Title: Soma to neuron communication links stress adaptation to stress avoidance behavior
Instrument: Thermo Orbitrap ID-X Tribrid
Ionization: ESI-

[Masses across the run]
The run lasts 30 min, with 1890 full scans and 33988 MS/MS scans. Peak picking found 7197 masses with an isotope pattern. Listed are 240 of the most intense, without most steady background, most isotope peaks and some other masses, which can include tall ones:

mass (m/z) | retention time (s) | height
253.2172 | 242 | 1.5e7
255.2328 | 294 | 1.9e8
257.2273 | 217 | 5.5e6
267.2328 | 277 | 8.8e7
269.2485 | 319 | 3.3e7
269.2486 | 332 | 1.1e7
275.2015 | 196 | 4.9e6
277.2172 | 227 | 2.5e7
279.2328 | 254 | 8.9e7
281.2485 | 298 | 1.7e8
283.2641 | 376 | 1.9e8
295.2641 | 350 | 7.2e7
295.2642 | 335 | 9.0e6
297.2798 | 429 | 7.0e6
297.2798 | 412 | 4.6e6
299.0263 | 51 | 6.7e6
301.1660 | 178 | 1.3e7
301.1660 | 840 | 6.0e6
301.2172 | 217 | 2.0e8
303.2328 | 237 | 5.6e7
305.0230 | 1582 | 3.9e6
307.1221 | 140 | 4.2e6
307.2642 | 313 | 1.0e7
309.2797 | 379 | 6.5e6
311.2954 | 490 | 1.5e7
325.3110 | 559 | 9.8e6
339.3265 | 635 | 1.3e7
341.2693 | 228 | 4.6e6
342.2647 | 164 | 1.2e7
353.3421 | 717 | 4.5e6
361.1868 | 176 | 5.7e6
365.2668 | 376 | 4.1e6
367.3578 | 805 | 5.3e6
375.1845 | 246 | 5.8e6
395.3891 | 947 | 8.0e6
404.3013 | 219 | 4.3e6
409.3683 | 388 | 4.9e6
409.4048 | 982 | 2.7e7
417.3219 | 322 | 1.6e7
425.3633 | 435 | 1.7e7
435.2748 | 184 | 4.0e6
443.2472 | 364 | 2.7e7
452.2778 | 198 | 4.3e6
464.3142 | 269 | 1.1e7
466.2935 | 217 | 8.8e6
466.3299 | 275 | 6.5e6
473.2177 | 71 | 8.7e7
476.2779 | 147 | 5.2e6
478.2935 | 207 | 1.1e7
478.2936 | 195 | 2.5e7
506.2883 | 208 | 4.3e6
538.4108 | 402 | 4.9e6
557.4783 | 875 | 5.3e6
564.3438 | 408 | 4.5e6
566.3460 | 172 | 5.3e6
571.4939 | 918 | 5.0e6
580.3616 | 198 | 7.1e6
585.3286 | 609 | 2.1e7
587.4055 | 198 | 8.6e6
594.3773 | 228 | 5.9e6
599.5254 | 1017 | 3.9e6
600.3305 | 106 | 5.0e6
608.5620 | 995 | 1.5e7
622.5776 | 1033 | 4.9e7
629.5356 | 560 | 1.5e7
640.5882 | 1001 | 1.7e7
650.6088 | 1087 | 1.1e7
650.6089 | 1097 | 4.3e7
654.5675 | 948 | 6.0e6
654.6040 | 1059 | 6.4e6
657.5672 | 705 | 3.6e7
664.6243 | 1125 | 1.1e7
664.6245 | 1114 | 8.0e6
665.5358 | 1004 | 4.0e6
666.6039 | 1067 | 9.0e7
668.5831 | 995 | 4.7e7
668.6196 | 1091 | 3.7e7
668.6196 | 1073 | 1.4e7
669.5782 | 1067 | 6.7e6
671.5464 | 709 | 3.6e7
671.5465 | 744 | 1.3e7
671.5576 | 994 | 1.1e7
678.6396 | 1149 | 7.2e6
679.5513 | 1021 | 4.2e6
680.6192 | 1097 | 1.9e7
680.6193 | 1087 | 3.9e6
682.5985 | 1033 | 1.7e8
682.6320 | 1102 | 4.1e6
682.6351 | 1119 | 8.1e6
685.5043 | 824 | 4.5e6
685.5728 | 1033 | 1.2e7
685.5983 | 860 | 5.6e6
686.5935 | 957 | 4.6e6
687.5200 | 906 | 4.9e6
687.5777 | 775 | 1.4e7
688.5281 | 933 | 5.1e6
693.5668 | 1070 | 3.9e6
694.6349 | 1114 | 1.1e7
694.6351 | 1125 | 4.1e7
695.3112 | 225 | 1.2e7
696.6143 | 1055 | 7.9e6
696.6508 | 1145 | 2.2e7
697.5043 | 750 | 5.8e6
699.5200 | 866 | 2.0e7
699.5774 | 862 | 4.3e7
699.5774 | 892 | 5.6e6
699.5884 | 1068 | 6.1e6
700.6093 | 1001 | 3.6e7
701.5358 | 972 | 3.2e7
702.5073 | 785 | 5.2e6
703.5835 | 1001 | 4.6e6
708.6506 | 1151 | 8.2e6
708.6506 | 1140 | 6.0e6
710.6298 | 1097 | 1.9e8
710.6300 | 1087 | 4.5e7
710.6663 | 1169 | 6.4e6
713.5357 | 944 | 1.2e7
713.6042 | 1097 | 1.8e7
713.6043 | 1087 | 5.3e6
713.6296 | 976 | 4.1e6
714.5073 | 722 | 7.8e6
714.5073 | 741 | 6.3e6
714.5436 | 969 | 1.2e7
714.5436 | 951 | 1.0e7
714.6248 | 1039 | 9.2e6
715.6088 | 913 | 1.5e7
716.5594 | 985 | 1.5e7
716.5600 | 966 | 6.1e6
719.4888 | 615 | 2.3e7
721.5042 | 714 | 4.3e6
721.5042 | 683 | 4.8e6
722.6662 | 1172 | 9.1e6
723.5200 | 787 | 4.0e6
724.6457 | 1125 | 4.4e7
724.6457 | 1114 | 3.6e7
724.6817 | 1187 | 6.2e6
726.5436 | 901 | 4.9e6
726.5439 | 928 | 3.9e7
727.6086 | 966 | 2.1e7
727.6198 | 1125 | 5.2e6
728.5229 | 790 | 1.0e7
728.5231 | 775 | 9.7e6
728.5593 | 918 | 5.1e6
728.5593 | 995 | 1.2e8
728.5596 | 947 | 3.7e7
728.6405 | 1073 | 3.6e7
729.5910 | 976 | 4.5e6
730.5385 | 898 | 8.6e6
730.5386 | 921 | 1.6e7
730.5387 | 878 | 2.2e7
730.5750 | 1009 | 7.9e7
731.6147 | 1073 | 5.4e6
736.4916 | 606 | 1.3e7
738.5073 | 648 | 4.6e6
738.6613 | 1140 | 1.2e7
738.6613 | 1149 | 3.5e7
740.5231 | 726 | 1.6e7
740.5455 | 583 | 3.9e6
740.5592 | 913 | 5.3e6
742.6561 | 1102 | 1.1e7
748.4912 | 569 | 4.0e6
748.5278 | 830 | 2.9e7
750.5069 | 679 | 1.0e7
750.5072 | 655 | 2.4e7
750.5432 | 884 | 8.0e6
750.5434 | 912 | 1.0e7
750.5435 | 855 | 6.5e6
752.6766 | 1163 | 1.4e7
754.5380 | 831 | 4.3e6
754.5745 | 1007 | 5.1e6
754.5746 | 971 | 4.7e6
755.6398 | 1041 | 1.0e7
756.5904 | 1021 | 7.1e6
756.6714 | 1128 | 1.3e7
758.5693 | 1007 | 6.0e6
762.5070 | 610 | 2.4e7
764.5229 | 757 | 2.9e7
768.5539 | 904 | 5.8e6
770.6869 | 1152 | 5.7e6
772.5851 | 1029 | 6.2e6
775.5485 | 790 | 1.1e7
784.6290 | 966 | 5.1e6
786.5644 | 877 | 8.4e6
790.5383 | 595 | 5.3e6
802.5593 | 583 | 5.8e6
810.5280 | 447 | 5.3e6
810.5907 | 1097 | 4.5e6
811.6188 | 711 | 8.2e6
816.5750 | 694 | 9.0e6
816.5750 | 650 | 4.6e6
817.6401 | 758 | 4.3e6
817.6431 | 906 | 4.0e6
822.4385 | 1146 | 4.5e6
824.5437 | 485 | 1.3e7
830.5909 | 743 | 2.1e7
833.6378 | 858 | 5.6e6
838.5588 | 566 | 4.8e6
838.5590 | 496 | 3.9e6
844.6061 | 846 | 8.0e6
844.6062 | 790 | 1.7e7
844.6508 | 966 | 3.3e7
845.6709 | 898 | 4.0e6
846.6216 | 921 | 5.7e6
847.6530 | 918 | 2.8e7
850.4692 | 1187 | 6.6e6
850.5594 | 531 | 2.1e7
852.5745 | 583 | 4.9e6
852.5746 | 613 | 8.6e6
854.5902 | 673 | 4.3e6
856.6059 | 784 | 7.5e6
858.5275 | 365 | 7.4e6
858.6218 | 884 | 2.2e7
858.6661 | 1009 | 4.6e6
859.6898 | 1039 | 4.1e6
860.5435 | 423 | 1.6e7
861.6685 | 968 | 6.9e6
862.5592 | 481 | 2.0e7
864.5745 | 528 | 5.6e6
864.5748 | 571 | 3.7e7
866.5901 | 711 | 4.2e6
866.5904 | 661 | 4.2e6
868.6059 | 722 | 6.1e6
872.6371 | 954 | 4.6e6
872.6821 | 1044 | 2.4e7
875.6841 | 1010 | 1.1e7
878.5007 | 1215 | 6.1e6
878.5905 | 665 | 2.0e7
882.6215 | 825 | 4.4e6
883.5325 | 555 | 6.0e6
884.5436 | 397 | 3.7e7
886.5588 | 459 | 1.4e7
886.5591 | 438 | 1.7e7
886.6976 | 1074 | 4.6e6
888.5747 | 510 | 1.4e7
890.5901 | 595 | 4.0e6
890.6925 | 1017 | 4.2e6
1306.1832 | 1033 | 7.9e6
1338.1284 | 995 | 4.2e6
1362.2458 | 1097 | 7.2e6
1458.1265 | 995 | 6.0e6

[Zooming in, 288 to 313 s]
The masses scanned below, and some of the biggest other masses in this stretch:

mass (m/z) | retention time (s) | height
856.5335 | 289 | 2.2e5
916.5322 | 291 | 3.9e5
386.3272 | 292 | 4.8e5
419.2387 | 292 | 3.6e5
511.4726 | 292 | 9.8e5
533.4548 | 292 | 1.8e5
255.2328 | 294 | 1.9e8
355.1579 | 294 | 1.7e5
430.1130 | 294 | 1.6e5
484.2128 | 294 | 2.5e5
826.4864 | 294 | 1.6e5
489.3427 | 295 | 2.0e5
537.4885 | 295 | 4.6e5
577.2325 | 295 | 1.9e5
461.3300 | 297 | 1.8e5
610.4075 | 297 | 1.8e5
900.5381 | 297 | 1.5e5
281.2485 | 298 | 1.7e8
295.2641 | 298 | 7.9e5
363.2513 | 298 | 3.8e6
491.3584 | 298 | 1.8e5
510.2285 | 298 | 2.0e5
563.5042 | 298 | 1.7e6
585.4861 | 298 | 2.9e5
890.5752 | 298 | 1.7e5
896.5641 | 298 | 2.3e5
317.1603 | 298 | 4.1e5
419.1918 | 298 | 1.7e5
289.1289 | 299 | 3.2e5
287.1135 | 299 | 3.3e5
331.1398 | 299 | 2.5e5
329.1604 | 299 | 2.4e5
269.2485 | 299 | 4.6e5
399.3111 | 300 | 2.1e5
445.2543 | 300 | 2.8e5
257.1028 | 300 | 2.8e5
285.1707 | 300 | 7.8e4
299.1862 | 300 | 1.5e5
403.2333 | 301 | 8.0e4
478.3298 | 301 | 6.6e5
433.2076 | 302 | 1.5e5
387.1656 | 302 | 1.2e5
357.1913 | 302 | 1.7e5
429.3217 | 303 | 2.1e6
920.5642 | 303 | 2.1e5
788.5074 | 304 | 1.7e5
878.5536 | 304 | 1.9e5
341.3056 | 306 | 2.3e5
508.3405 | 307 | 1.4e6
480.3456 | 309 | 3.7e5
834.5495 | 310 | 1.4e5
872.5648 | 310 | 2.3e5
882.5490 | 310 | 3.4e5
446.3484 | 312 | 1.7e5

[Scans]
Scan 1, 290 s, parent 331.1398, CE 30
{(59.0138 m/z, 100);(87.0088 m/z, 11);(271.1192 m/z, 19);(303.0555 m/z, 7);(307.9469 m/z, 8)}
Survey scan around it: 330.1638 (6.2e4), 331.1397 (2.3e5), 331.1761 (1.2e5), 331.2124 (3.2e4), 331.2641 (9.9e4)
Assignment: The ion is C15H23O8-. Estimated probability 0.99.
Annotated peaks: m/z 59.0138 C2H3O2- | m/z 87.0088 C3H3O3- | m/z 271.1192 C13H19O6- (C2H4O2 lost)

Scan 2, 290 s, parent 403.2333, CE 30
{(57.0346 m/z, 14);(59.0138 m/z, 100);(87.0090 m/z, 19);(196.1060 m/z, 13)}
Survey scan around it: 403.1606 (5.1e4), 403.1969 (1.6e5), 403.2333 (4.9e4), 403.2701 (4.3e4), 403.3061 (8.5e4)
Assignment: The ion is C20H35O8-. Estimated probability 0.96.
Annotated peaks: m/z 57.0346 C3H5O- | m/z 59.0138 C2H3O2- | m/z 87.0090 C3H3O3-

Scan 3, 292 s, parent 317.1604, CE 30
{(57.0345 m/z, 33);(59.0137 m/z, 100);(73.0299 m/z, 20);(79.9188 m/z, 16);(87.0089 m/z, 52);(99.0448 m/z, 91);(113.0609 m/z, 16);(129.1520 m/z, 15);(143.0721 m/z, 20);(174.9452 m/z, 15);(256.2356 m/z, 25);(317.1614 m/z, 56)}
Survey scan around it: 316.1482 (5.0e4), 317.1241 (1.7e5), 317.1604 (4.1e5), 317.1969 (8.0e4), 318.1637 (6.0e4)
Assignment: The ion is C15H25O7-. Estimated probability 0.92.
Annotated peaks: m/z 57.0345 C3H5O- | m/z 59.0137 C2H3O2- | m/z 73.0299 C3H5O2- | m/z 87.0089 C3H3O3- | m/z 99.0448 C5H7O2- | m/z 113.0609 C6H9O2- | m/z 143.0721 C7H11O3- | m/z 317.1614 C15H25O7- (precursor)

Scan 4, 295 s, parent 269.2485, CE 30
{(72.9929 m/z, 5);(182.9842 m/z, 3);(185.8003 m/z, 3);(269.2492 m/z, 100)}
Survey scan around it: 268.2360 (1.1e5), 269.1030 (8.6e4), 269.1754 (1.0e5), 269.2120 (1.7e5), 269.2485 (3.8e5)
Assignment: Best ion formula, uncertain: C17H33O2-. A better scan would help confirm this. The spectrum may be mixed.

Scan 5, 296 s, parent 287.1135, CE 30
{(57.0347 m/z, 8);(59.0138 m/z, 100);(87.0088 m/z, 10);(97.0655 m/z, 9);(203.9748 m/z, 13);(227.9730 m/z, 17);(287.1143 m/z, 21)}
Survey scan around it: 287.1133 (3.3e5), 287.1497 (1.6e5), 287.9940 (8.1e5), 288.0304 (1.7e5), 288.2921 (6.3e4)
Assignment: Best ion formula, uncertain: C13H19O7-. Estimated probability 0.56.
Annotated peaks: m/z 57.0347 C3H5O- | m/z 59.0138 C2H3O2- | m/z 87.0088 C3H3O3- | m/z 97.0655 C6H9O- | m/z 287.1143 C13H19O7- (precursor)

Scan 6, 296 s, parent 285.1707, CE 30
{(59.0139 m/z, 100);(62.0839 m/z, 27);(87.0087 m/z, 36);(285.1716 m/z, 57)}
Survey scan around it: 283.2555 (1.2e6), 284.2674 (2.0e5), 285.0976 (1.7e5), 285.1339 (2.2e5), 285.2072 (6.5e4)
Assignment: Likely formula C15H26O5 ([M-H]-, ion C15H25O5-). Estimated probability 0.81.
Annotated peaks: m/z 59.0139 C2H3O2- | m/z 87.0087 C3H3O3- | m/z 285.1716 C15H25O5- (precursor)

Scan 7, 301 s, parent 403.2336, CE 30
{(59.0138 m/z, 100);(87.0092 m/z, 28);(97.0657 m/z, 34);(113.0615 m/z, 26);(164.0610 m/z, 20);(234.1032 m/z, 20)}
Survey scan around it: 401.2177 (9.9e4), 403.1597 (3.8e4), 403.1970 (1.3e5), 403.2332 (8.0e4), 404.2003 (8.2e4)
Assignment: The ion is C20H35O8-. Estimated probability 0.98.
Annotated peaks: m/z 59.0138 C2H3O2- | m/z 87.0092 C3H3O3- | m/z 97.0657 C6H9O- | m/z 113.0615 C6H9O2-

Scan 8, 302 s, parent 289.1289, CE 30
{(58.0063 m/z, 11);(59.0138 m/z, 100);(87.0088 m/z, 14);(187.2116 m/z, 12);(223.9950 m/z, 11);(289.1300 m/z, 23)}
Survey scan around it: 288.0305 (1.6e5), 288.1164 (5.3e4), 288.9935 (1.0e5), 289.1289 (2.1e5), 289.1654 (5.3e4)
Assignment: Best ion formula, uncertain: C13H21O7-. Estimated probability 0.81.
Annotated peaks: m/z 59.0138 C2H3O2- | m/z 87.0088 C3H3O3- | m/z 289.1300 C13H21O7- (precursor)

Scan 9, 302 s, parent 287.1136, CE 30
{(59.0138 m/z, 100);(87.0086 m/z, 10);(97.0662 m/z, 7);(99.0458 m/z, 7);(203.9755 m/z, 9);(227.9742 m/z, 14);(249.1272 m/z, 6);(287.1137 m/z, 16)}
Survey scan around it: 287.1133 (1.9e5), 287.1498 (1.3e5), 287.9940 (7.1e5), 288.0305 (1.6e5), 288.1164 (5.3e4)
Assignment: Best ion formula, uncertain: C13H19O7-. Estimated probability 0.56.
Annotated peaks: m/z 59.0138 C2H3O2- | m/z 87.0086 C3H3O3- | m/z 97.0662 C6H9O- | m/z 99.0458 C5H7O2- | m/z 287.1137 C13H19O7- (precursor)

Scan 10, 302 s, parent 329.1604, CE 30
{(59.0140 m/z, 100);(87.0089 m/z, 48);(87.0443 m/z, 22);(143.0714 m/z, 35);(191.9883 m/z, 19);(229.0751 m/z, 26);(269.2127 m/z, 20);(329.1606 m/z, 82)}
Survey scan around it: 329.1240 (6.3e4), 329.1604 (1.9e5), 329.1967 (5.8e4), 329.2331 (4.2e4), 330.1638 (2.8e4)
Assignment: The ion is C16H25O7-. A better scan would help confirm this. Estimated probability 0.93.
Annotated peaks: m/z 59.0140 C2H3O2- | m/z 87.0089 C3H3O3- | m/z 87.0443 C4H7O2- | m/z 143.0714 C7H11O3- | m/z 329.1606 C16H25O7- (precursor)

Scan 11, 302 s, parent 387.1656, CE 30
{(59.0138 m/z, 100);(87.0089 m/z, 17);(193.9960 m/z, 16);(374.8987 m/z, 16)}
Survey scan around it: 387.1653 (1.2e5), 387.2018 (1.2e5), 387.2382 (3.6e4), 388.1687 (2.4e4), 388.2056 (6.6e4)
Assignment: The ion is C18H27O9-. A better scan would help confirm this. Estimated probability 0.91. The spectrum may be mixed.
Annotated peaks: m/z 59.0138 C2H3O2- | m/z 87.0089 C3H3O3-

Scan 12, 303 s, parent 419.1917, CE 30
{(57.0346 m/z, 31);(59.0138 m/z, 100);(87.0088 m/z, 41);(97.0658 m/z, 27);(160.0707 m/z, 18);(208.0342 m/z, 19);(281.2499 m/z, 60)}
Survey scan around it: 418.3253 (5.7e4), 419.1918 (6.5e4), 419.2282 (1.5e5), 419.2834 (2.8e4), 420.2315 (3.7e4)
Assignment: Best ion formula, uncertain: C19H31O10-. A better scan would help confirm this. Estimated probability 0.90. The spectrum may be mixed.
Annotated peaks: m/z 57.0346 C3H5O- | m/z 59.0138 C2H3O2- | m/z 87.0088 C3H3O3- | m/z 97.0658 C6H9O-

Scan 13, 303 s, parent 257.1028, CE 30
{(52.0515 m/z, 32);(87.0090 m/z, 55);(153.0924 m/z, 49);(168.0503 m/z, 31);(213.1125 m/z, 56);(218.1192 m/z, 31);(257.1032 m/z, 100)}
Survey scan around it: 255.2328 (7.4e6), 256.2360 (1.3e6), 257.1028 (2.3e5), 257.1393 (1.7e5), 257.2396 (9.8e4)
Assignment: Best ion formula, uncertain: C12H17O6-. Estimated probability 0.70. The spectrum may be mixed.
Annotated peaks: m/z 87.0090 C3H3O3- | m/z 153.0924 C9H13O2- | m/z 213.1125 C11H17O4- (CO2 lost) | m/z 257.1032 C12H17O6- (precursor)

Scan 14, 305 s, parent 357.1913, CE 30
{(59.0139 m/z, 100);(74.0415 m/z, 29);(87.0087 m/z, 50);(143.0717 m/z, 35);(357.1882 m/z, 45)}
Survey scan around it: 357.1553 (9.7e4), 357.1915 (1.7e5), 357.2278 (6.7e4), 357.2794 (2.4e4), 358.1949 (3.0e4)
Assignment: The ion is C18H29O7-. Estimated probability 0.97.
Annotated peaks: m/z 59.0139 C2H3O2- | m/z 87.0087 C3H3O3- | m/z 143.0717 C7H11O3- | m/z 357.1882 C18H29O7- (precursor)

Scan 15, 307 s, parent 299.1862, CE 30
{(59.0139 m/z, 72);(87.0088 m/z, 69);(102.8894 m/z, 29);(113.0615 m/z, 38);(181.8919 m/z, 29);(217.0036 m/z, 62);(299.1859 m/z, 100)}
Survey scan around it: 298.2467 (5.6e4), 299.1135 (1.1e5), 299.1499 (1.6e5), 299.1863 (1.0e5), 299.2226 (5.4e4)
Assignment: Best ion formula, uncertain: C16H27O5-. Estimated probability 0.54. The spectrum may be mixed.
Annotated peaks: m/z 59.0139 C2H3O2- | m/z 87.0088 C3H3O3- | m/z 113.0615 C6H9O2- | m/z 299.1859 C16H27O5- (precursor)

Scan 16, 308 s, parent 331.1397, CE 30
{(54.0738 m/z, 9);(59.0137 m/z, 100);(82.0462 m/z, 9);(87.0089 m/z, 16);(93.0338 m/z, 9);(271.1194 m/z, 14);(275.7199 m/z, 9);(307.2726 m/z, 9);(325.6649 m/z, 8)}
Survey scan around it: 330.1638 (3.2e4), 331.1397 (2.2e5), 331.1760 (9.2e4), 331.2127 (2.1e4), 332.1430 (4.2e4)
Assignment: The ion is C15H23O8-. Estimated probability 0.99.
Annotated peaks: m/z 59.0137 C2H3O2- | m/z 87.0089 C3H3O3- | m/z 93.0338 C6H5O- | m/z 271.1194 C13H19O6- (C2H4O2 lost)

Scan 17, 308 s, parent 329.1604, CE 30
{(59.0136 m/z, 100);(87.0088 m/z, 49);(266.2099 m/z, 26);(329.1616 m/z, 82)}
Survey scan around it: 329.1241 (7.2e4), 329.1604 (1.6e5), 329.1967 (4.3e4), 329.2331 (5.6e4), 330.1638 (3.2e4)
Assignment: Best ion formula, uncertain: C16H25O7-. Estimated probability 0.78. The spectrum may be mixed.
Annotated peaks: m/z 59.0136 C2H3O2- | m/z 87.0088 C3H3O3- | m/z 329.1616 C16H25O7- (precursor)

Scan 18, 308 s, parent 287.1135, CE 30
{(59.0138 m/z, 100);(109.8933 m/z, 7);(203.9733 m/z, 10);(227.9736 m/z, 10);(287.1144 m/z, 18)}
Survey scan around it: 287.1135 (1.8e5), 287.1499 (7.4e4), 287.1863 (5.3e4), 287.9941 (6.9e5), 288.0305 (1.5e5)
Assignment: Best ion formula, uncertain: C13H19O7-. Estimated probability 0.56.
Annotated peaks: m/z 59.0138 C2H3O2- | m/z 287.1144 C13H19O7- (precursor)

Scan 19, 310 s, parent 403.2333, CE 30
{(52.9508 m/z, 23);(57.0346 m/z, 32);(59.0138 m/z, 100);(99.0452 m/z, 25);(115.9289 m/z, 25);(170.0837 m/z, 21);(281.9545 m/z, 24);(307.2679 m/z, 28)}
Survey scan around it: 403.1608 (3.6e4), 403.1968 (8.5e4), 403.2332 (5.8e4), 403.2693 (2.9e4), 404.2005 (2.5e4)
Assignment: The ion is C20H35O8-. Estimated probability 0.91.
Annotated peaks: m/z 57.0346 C3H5O- | m/z 59.0138 C2H3O2- | m/z 99.0452 C5H7O2-

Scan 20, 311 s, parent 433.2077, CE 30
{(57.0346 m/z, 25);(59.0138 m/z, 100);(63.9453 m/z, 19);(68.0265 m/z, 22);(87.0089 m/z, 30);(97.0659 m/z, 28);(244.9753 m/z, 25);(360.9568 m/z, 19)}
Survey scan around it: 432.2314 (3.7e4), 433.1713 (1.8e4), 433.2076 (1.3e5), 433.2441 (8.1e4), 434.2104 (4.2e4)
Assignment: Best ion formula, uncertain: C20H33O10-. A better scan would help confirm this. Estimated probability 0.88.
Annotated peaks: m/z 57.0346 C3H5O- | m/z 59.0138 C2H3O2- | m/z 87.0089 C3H3O3- | m/z 97.0659 C6H9O-

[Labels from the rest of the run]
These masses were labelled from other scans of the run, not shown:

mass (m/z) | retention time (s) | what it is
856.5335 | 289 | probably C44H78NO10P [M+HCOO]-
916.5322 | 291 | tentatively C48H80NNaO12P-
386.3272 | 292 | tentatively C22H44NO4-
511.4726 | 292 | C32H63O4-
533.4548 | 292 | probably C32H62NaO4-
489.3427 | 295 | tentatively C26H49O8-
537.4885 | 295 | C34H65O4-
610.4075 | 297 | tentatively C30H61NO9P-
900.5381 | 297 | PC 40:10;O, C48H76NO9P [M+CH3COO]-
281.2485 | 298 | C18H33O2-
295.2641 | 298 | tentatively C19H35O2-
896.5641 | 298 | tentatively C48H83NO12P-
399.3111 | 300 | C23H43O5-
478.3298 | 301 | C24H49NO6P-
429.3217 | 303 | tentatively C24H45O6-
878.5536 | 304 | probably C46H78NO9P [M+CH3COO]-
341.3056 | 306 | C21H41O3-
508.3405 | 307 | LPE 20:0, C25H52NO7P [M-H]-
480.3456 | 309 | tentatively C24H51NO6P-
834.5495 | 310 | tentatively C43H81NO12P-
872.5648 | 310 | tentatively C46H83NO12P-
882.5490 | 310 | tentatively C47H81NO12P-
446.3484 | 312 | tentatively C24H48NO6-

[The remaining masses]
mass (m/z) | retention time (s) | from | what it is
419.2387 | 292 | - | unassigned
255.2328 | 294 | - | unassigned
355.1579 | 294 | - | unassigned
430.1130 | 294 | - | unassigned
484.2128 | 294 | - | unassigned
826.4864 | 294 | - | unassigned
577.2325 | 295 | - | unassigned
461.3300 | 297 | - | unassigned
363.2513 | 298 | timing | probably [M-H+CH3COONa]- of the molecule that gives 281.2485 (C18H34O2)
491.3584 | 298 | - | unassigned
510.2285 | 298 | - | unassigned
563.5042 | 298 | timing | probably [2M-H]- of the molecule that gives 281.2485 (C18H34O2)
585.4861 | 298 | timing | probably [2M+Na-2H]- of the molecule that gives 281.2485 (C18H34O2)
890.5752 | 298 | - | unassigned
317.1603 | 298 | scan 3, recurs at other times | C15H25O7- (perhaps background, or a peak's tail)
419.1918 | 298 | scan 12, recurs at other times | tentatively C19H31O10- (the spectrum may be mixed) (perhaps background, or a peak's tail)
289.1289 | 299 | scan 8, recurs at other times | tentatively C13H21O7- (perhaps background, or a peak's tail)
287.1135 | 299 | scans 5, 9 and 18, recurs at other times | tentatively C13H19O7- (perhaps background, or a peak's tail)
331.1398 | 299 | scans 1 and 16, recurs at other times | C15H23O8- (perhaps background, or a peak's tail)
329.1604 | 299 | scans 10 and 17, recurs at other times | probably C16H25O7- (perhaps background, or a peak's tail)
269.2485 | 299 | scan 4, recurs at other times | tentatively C17H33O2- (the spectrum may be mixed) (perhaps background, or a peak's tail)
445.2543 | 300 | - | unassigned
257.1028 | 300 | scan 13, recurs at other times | tentatively C12H17O6- (the spectrum may be mixed) (perhaps background, or a peak's tail)
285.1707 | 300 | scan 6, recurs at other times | probably C15H26O5 [M-H]- (perhaps background, or a peak's tail)
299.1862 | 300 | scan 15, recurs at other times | tentatively C16H27O5- (the spectrum may be mixed) (perhaps background, or a peak's tail)
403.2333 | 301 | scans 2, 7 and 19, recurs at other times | C20H35O8- (perhaps background, or a peak's tail)
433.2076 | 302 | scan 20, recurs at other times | tentatively C20H33O10- (perhaps background, or a peak's tail)
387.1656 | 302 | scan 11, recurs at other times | probably C18H27O9- (the spectrum may be mixed) (perhaps background, or a peak's tail)
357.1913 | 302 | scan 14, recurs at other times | C18H29O7- (perhaps background, or a peak's tail)
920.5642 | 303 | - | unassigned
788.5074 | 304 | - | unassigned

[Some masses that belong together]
- At 298 s, 4 masses probably come from one molecule, C18H34O2: 281.2485 [M-H]-, 363.2513 [M-H+CH3COONa]-, 563.5042 [2M-H]- and 585.4861 [2M+Na-2H]-.